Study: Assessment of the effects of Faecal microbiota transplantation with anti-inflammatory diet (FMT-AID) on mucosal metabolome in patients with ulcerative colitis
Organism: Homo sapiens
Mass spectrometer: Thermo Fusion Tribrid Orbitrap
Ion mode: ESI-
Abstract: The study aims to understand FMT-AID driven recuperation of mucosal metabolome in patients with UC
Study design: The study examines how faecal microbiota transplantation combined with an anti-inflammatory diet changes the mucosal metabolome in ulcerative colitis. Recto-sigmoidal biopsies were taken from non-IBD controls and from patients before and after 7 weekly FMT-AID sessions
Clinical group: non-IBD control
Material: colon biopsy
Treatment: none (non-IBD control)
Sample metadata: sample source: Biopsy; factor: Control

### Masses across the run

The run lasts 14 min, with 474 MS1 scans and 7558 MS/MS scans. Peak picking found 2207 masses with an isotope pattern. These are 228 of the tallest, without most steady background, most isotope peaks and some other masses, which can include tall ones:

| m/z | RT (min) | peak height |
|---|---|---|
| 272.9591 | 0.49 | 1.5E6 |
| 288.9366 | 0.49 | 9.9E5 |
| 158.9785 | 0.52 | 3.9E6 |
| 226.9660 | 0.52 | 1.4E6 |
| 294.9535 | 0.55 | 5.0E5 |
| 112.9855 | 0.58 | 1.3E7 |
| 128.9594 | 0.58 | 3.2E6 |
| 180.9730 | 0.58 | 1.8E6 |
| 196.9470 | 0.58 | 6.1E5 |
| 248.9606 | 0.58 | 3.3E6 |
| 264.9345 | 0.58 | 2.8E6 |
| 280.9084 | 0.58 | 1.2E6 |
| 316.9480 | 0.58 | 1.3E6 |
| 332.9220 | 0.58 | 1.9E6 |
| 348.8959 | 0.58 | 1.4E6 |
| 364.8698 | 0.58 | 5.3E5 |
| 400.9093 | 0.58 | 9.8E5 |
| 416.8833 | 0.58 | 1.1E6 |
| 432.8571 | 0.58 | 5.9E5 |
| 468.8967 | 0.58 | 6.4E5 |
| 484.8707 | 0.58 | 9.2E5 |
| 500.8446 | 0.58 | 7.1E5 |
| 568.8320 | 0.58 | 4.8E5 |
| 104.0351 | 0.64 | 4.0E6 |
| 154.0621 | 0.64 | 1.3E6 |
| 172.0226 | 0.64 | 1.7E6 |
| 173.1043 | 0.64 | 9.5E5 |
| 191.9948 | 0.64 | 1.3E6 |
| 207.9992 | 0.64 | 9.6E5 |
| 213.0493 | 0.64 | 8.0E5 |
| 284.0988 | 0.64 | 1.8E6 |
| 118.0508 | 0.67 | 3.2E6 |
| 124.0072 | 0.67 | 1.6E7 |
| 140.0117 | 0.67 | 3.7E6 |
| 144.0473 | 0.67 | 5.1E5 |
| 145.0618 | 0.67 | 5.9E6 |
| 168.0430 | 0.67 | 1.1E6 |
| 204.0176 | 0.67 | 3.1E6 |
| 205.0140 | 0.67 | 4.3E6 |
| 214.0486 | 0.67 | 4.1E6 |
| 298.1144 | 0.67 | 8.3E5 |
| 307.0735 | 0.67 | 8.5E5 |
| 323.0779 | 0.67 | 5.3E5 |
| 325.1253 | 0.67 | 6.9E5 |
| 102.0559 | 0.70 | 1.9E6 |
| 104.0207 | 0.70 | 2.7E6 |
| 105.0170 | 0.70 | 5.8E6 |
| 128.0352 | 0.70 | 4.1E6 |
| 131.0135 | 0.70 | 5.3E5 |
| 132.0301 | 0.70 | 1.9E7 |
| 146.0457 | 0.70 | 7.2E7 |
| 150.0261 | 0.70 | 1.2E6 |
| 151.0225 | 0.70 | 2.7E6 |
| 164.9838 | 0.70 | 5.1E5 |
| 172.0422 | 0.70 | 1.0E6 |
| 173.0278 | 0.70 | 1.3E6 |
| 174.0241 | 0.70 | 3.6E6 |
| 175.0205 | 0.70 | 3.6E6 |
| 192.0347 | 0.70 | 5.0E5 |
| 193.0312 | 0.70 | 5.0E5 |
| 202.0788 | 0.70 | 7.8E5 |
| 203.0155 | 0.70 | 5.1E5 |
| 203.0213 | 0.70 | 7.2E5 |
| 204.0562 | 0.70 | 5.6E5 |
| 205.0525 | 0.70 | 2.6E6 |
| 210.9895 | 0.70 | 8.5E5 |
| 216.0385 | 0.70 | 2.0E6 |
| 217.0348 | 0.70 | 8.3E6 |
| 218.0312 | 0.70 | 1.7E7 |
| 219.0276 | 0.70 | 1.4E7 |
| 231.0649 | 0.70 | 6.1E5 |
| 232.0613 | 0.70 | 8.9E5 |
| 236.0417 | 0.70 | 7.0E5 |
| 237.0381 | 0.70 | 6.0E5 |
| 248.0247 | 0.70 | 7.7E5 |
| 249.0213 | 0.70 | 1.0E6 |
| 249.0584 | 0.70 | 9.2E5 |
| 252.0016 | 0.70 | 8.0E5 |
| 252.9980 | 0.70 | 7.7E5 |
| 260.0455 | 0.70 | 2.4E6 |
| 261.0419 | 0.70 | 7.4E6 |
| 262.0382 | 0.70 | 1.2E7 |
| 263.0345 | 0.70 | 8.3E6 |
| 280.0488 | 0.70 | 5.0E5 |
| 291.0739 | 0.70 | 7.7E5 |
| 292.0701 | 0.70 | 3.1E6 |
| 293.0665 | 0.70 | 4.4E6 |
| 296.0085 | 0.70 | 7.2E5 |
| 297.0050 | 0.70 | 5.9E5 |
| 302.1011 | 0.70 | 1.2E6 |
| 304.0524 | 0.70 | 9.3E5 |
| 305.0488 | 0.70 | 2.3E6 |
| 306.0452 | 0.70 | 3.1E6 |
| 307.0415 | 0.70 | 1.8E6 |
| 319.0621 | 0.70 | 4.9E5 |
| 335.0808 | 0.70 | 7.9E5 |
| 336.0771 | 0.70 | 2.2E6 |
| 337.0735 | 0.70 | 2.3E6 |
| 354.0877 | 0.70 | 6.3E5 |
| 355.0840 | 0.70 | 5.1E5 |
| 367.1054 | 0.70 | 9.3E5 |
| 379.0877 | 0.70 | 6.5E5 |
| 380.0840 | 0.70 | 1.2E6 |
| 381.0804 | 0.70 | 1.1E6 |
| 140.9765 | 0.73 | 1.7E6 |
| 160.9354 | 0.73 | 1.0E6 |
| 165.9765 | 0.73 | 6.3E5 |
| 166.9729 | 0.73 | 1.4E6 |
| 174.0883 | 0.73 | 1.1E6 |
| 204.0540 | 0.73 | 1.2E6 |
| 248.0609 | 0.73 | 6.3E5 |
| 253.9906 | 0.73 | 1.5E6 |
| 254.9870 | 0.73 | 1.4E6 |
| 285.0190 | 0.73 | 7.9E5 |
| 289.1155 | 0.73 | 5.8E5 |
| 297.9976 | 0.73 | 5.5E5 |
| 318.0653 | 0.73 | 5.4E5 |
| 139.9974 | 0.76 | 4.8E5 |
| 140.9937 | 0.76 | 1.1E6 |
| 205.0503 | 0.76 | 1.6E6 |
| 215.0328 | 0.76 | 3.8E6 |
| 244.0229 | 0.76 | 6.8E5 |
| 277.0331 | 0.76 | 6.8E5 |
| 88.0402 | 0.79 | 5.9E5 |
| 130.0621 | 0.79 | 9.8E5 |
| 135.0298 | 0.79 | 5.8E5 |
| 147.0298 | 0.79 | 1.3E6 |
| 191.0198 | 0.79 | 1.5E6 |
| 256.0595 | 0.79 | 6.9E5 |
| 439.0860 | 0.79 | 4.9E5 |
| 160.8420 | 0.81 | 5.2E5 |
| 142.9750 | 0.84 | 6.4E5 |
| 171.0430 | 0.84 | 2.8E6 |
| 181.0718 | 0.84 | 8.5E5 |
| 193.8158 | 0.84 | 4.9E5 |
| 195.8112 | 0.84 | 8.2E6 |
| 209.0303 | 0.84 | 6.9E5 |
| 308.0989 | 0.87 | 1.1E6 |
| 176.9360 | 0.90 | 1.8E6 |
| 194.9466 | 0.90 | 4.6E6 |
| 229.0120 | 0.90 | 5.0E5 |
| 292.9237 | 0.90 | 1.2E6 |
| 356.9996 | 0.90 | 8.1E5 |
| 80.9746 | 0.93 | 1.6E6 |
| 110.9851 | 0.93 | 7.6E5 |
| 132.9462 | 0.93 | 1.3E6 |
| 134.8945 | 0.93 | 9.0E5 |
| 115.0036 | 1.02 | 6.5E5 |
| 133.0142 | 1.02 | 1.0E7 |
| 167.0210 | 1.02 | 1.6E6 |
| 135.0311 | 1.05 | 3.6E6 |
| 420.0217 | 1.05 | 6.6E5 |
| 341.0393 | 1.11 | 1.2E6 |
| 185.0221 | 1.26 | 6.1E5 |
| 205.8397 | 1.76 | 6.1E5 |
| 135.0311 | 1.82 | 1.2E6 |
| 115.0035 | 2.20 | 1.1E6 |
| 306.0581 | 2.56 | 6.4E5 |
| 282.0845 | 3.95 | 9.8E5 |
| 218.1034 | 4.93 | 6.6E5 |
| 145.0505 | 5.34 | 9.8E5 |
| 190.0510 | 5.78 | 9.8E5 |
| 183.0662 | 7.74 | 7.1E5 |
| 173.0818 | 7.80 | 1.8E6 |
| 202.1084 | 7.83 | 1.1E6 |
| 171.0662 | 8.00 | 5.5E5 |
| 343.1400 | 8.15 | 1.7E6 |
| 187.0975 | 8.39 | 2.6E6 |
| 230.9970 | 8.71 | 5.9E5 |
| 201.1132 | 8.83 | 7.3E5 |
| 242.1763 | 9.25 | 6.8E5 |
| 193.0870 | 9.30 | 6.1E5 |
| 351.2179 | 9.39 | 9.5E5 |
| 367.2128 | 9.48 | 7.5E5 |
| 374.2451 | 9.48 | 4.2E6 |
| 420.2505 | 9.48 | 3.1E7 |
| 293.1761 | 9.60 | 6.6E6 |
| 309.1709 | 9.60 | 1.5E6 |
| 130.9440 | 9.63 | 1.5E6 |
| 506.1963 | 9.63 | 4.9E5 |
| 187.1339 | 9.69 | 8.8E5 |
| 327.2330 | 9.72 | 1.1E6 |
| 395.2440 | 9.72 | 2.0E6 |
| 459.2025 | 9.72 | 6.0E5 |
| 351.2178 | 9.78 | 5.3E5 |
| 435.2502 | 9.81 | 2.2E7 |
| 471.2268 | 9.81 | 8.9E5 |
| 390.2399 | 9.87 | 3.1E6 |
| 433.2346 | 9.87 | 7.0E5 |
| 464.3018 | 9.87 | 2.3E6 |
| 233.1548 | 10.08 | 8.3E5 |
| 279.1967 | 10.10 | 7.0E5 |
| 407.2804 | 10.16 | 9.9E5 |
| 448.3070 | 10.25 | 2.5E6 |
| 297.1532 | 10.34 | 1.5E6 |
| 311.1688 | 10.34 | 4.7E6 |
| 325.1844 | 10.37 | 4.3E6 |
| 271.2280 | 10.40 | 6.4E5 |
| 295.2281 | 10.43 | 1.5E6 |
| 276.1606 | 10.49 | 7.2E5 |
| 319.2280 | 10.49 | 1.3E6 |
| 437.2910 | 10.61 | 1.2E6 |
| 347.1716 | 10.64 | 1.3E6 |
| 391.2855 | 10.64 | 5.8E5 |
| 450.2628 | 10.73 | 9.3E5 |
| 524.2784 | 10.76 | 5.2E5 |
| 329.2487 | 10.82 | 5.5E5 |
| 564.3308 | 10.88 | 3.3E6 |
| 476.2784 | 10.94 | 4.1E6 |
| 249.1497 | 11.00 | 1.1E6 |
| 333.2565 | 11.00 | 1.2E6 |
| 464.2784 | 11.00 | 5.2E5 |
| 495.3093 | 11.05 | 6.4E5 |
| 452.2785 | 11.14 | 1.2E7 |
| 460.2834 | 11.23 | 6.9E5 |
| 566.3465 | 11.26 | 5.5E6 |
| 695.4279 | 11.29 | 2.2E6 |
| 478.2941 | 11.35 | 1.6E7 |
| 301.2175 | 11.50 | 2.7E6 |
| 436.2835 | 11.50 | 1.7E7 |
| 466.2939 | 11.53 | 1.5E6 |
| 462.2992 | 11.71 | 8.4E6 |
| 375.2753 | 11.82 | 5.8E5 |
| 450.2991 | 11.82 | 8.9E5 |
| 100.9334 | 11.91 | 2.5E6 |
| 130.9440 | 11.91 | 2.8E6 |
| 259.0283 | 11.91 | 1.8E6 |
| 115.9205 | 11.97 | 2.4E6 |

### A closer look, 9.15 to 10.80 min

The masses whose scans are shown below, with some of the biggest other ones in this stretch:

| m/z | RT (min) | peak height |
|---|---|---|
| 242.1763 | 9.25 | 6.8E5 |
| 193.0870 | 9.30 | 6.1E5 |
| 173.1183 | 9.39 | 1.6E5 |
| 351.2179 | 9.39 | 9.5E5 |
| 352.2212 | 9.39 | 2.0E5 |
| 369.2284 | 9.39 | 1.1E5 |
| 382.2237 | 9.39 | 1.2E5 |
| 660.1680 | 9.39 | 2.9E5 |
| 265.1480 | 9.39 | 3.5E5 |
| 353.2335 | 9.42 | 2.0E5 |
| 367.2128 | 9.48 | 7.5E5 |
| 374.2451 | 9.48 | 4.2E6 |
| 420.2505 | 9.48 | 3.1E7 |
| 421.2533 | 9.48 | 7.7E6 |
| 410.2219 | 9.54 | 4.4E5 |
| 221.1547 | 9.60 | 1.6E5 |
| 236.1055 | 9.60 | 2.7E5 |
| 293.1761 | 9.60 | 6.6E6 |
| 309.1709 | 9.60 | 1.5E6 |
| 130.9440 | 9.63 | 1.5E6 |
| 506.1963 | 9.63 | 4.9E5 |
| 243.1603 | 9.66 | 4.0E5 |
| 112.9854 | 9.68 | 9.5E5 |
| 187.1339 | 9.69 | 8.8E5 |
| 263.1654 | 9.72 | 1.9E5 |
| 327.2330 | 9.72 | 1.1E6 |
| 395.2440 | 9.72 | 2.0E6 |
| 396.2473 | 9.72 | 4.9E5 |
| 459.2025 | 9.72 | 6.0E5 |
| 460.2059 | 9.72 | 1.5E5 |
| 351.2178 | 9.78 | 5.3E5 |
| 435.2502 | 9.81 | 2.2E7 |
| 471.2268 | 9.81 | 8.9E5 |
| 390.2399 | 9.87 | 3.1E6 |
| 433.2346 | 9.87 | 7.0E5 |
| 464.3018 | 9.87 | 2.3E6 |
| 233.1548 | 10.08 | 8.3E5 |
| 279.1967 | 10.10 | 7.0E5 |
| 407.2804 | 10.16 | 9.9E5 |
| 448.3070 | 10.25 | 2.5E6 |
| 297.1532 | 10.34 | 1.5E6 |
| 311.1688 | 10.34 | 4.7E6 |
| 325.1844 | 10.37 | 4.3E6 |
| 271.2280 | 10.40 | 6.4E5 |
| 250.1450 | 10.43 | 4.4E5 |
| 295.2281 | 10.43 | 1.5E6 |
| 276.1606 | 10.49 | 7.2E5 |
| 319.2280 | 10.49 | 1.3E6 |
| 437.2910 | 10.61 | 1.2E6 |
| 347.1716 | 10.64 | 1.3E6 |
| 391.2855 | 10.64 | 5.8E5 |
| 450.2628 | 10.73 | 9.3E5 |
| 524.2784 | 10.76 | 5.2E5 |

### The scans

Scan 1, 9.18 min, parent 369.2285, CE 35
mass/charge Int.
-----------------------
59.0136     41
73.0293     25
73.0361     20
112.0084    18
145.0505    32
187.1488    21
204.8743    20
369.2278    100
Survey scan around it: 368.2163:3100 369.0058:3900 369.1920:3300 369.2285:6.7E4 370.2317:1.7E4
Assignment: Tentative composition C20H33O6-.
Peak formulas, by exact mass:
- 59.0136: C2H3O2-
- 73.0293: C3H5O2-
- 145.0505: C6H9O4-
- 187.1488: C14H19- (C6H14O6 lost)
- 369.2278: C20H33O6- (precursor)

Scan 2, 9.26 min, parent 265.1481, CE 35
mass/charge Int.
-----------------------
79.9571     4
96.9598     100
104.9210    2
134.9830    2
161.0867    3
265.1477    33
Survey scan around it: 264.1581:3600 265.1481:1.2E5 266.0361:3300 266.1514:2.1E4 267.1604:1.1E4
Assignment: C12H25O4S-; most likely C12H26O4S as [M-H]-. No structure assigned. Class: Organic sulfuric acids and derivatives.
Peak formulas, by exact mass:
- 96.9598: HO4S- (C12H24 lost)
- 265.1477: C12H25O4S- (precursor)

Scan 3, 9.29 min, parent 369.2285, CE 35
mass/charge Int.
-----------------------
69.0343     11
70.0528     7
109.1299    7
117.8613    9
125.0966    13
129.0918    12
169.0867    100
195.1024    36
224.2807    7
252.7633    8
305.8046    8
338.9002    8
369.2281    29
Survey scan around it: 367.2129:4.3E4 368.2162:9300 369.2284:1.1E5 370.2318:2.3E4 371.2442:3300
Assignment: Likely TXB2, CCCCCC(O)C=CC1OC(O)CC(O)C1CC=CCCCC(=O)O (C20H34O6, [M-H]-).
Peak formulas, by exact mass:
- 69.0343: C4H5O-
- 125.0966: C8H13O-
- 129.0918: C7H13O2-
- 169.0867: C9H13O3-
- 195.1024: C11H15O3- (C9H18O3 lost)
- 369.2281: C20H33O6- (precursor)
Possible structures for C20H34O6 [M-H]- (probability):
- TXB2, CCCCCC(O)C=CC1OC(O)CC(O)C1CC=CCCCC(=O)O 0.79
- not listed 0.21

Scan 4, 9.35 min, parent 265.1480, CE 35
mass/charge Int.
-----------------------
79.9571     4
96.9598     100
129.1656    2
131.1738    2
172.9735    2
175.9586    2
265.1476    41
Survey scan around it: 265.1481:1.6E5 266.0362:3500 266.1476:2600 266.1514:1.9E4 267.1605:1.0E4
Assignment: C12H25O4S-; most likely C12H26O4S as [M-H]-. No structure assigned. Class: Organic sulfuric acids and derivatives.
Peak formulas, by exact mass:
- 96.9598: HO4S- (C12H24 lost)
- 265.1476: C12H25O4S- (precursor)

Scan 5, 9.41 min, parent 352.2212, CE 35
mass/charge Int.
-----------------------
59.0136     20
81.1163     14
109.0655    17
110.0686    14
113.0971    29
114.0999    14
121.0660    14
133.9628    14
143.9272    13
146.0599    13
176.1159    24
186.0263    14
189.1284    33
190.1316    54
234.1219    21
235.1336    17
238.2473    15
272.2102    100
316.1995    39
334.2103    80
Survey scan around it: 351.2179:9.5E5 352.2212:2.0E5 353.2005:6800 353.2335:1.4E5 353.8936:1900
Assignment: Ion formula C20H31O5-; adduct and structure open. The selected precursor is its M+1 isotope peak.

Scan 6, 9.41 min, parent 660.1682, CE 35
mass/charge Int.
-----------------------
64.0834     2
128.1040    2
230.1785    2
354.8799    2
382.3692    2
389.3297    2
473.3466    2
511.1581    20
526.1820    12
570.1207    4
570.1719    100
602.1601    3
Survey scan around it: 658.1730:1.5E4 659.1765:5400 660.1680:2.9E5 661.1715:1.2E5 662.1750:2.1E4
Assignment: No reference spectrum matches. Tentative formulas, best first: C29H30N3O15- 0.09.

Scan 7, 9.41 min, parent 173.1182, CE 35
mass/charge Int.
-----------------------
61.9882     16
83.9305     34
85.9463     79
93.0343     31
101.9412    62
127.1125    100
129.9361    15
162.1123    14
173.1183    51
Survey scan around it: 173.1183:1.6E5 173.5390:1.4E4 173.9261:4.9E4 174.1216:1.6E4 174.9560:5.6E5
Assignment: Ion formula C9H17O3-; adduct and structure open. Much of the strong signal is not assigned to this ion.

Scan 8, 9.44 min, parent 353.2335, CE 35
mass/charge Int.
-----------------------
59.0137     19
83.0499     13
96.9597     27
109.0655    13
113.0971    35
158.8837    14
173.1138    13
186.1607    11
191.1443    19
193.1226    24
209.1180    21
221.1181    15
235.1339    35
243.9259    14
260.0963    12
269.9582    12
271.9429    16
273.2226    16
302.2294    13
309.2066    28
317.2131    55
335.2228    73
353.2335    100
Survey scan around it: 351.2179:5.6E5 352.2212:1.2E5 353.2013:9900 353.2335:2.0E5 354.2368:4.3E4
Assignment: [M-H]- of C20H34O5; probably alprostadil, CCCCCC(O)C=CC1C(O)CC(=O)C1CCCCCCC(=O)O or a near isomer.
Peak formulas, by exact mass:
- 59.0137: C2H3O2-
- 83.0499: C5H7O-
- 109.0655: C7H9O-
- 113.0971: C7H13O-
- 191.1443: C13H19O- (C7H14O4 lost)
- 193.1226: C12H17O2- (C8H16O3 lost)
- 209.1180: C12H17O3- (C8H16O2 lost)
- 221.1181: C13H17O3- (C7H16O2 lost)
- 235.1339: C14H19O3- (C6H14O2 lost)
- 273.2226: C19H29O- (CH4O4 lost)
- 309.2066: C18H29O4- (C2H4O lost)
- 335.2228: C20H31O4- (H2O lost)
- 353.2335: C20H33O5- (precursor)
Possible structures for C20H34O5 [M-H]- (probability):
- alprostadil, CCCCCC(O)C=CC1C(O)CC(=O)C1CCCCCCC(=O)O 0.32
- CCCCCC(O)C=CC1C(O)CC(=O)C1CC(C)(C)CCC(=O)O 0.04
- not listed 0.64

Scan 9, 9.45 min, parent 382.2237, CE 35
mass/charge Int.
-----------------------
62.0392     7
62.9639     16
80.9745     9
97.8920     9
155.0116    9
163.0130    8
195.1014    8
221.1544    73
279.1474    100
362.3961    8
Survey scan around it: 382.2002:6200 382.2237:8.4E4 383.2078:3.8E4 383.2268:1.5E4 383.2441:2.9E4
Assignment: Tentative composition C20H32NO6-.
Peak formulas, by exact mass:
- 195.1014: C11H15O3- (C9H17NO3 lost)
- 221.1544: C14H21O2- (C6H11NO4 lost)
- 279.1474: C15H21NO4-•

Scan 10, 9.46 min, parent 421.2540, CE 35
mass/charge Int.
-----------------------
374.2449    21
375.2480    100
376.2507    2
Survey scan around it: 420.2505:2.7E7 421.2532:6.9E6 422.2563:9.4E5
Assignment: Ion formula C22H34N3O5-; adduct and structure open. The selected precursor is its M+1 isotope peak.

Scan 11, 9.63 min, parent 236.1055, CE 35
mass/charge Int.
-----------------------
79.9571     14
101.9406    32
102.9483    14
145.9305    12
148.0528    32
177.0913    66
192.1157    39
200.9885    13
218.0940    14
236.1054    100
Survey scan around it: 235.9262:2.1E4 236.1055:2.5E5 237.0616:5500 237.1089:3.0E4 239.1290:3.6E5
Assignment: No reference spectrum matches. Formula: undetermined. Mass differences fit H2O to 218.0940, CO2 to 192.1157.

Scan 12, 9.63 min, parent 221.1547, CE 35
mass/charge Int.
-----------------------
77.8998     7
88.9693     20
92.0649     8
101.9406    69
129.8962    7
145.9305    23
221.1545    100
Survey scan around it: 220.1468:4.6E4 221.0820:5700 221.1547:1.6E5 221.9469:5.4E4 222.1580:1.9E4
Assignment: Tentative composition C14H21O2-. Possibly formed in the source. Much of the strong signal is not assigned to this ion.

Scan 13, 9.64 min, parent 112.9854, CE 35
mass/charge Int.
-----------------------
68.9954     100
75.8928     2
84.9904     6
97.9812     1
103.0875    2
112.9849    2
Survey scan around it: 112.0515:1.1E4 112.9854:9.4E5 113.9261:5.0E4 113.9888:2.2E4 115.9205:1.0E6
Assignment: Tentative composition C2F3O2-.
Peak formulas, by exact mass:
- 68.9954: CF3- (CO2 lost)
- 84.9904: CF3O- (CO lost)
- 112.9849: C2F3O2- (precursor)
Possible structures for C2HF3O2 [M-H]- (probability):
- Trifluoroacetic acid, O=C(O)C(F)(F)F 0.49
- not listed 0.51

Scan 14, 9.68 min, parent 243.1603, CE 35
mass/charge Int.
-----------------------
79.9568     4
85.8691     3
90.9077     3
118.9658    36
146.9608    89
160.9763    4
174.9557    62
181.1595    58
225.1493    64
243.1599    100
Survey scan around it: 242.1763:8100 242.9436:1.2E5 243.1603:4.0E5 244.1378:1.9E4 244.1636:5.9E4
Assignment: [M-H]- of C13H24O4; probably Brassylic acid, O=C(O)CCCCCCCCCCCC(=O)O or a near isomer.

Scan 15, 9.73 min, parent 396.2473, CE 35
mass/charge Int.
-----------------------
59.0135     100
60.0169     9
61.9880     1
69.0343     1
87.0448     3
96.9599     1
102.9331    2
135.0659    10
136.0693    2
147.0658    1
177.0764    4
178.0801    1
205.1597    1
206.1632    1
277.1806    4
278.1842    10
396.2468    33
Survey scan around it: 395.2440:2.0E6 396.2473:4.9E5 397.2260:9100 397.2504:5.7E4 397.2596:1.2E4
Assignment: [M-H]- of C22H36O6; best candidate, uncertain: CC(C)(C)c1cc(CCC(=O)OCC(CO)(CO)CO)cc(C(C)(C)C)c1O. The selected precursor is its M+1 isotope peak.

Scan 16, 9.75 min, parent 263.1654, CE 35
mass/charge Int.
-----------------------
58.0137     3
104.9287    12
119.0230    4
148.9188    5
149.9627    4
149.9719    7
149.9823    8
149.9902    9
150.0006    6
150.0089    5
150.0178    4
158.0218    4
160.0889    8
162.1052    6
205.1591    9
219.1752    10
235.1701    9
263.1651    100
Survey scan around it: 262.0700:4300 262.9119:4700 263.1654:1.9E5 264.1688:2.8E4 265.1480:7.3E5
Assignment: Ion formula C16H23O3-; adduct and structure open. Possibly formed in the source.

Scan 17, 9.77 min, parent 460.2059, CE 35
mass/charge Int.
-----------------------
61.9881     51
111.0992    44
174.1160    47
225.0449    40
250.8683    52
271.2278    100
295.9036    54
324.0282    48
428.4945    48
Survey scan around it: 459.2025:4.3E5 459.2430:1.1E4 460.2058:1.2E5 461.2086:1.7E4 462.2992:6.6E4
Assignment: Tentative composition C25H31O8-. The selected precursor is its M+1 isotope peak.

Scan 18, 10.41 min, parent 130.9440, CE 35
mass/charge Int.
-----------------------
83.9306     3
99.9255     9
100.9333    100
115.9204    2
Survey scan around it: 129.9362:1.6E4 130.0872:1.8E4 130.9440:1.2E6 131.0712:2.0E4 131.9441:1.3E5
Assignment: Likely inorganic or metal-containing ion.

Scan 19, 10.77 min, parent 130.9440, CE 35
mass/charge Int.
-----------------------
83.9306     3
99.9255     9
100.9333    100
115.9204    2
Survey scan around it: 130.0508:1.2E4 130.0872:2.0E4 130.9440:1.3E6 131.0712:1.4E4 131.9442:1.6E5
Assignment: Likely inorganic or metal-containing ion.

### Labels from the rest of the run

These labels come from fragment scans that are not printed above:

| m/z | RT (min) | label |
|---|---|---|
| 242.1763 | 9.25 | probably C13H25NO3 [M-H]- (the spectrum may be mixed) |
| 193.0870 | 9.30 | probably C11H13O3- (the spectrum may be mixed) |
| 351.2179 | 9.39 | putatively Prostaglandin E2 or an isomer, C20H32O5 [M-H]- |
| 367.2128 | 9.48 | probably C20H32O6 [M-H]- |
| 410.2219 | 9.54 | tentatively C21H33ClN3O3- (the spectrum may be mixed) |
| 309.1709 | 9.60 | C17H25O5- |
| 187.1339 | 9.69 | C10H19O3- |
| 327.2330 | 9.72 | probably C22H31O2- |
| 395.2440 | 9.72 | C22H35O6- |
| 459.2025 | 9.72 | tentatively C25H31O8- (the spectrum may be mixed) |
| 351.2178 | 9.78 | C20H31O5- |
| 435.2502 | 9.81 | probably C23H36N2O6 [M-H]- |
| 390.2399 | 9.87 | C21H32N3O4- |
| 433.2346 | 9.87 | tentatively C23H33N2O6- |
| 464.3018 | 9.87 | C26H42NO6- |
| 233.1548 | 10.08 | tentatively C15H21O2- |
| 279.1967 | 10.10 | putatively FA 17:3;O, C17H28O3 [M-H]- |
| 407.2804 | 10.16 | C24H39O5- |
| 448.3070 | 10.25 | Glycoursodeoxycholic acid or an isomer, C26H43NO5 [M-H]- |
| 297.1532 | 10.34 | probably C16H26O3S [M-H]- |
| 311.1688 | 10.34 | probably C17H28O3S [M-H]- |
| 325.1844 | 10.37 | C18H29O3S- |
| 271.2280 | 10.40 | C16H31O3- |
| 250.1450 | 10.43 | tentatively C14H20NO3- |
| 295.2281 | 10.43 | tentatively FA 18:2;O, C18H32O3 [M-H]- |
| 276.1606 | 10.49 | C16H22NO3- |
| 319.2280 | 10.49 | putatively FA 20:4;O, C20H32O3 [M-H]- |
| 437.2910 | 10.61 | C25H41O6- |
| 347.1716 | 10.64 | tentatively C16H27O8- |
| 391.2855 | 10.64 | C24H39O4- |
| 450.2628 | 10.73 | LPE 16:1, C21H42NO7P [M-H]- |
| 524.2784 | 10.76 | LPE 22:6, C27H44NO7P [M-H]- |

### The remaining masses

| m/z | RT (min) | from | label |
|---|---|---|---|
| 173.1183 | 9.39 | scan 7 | probably C9H17O3- (the spectrum may be mixed) |
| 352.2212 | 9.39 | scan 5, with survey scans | probably an isotope peak of 351.2179 |
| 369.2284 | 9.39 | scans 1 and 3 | likely TXB2, C20H34O6 [M-H]- |
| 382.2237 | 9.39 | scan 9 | tentatively C20H32NO6- |
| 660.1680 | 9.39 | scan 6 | unassigned |
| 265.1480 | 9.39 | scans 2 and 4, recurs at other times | probably C12H26O4S [M-H]- (perhaps background, or a peak's tail) |
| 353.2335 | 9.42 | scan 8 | likely alprostadil or an isomer, C20H34O5 [M-H]- |
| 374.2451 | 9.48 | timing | probably [M-H]- of the molecule that gives 410.2219 (tentatively C21H33N3O3) |
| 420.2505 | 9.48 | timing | probably [M+HCOO]- of the molecule that gives 410.2219 (tentatively C21H33N3O3) |
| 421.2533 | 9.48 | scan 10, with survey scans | probably an isotope peak of 420.2505 |
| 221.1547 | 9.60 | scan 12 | tentatively C14H21O2- (the spectrum may be mixed) |
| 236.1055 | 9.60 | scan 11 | unassigned |
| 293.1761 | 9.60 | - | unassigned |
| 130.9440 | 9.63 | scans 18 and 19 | probably an inorganic or metal-containing ion |
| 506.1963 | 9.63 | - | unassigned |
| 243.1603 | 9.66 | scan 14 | likely Brassylic acid or an isomer, C13H24O4 [M-H]-, usually a lab contaminant |
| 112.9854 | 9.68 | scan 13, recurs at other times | tentatively C2F3O2- (perhaps background, or a peak's tail) |
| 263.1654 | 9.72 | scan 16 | probably C16H23O3- |
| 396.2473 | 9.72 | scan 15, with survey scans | probably an isotope peak of 395.2440 |
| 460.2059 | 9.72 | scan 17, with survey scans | probably an isotope peak of 459.2025 |
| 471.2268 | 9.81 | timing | probably [M+Cl]- of the molecule that gives 435.2502 (C23H36N2O6) |

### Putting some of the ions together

- At 9.54 min, 3 masses probably come from one molecule, C21H33N3O3: 410.2219 [M+Cl]-, 374.2451 [M-H]- and 420.2505 [M+HCOO]-.
- At 9.81 min, 2 masses probably come from one molecule, C23H36N2O6: 435.2502 [M-H]- and 471.2268 [M+Cl]-.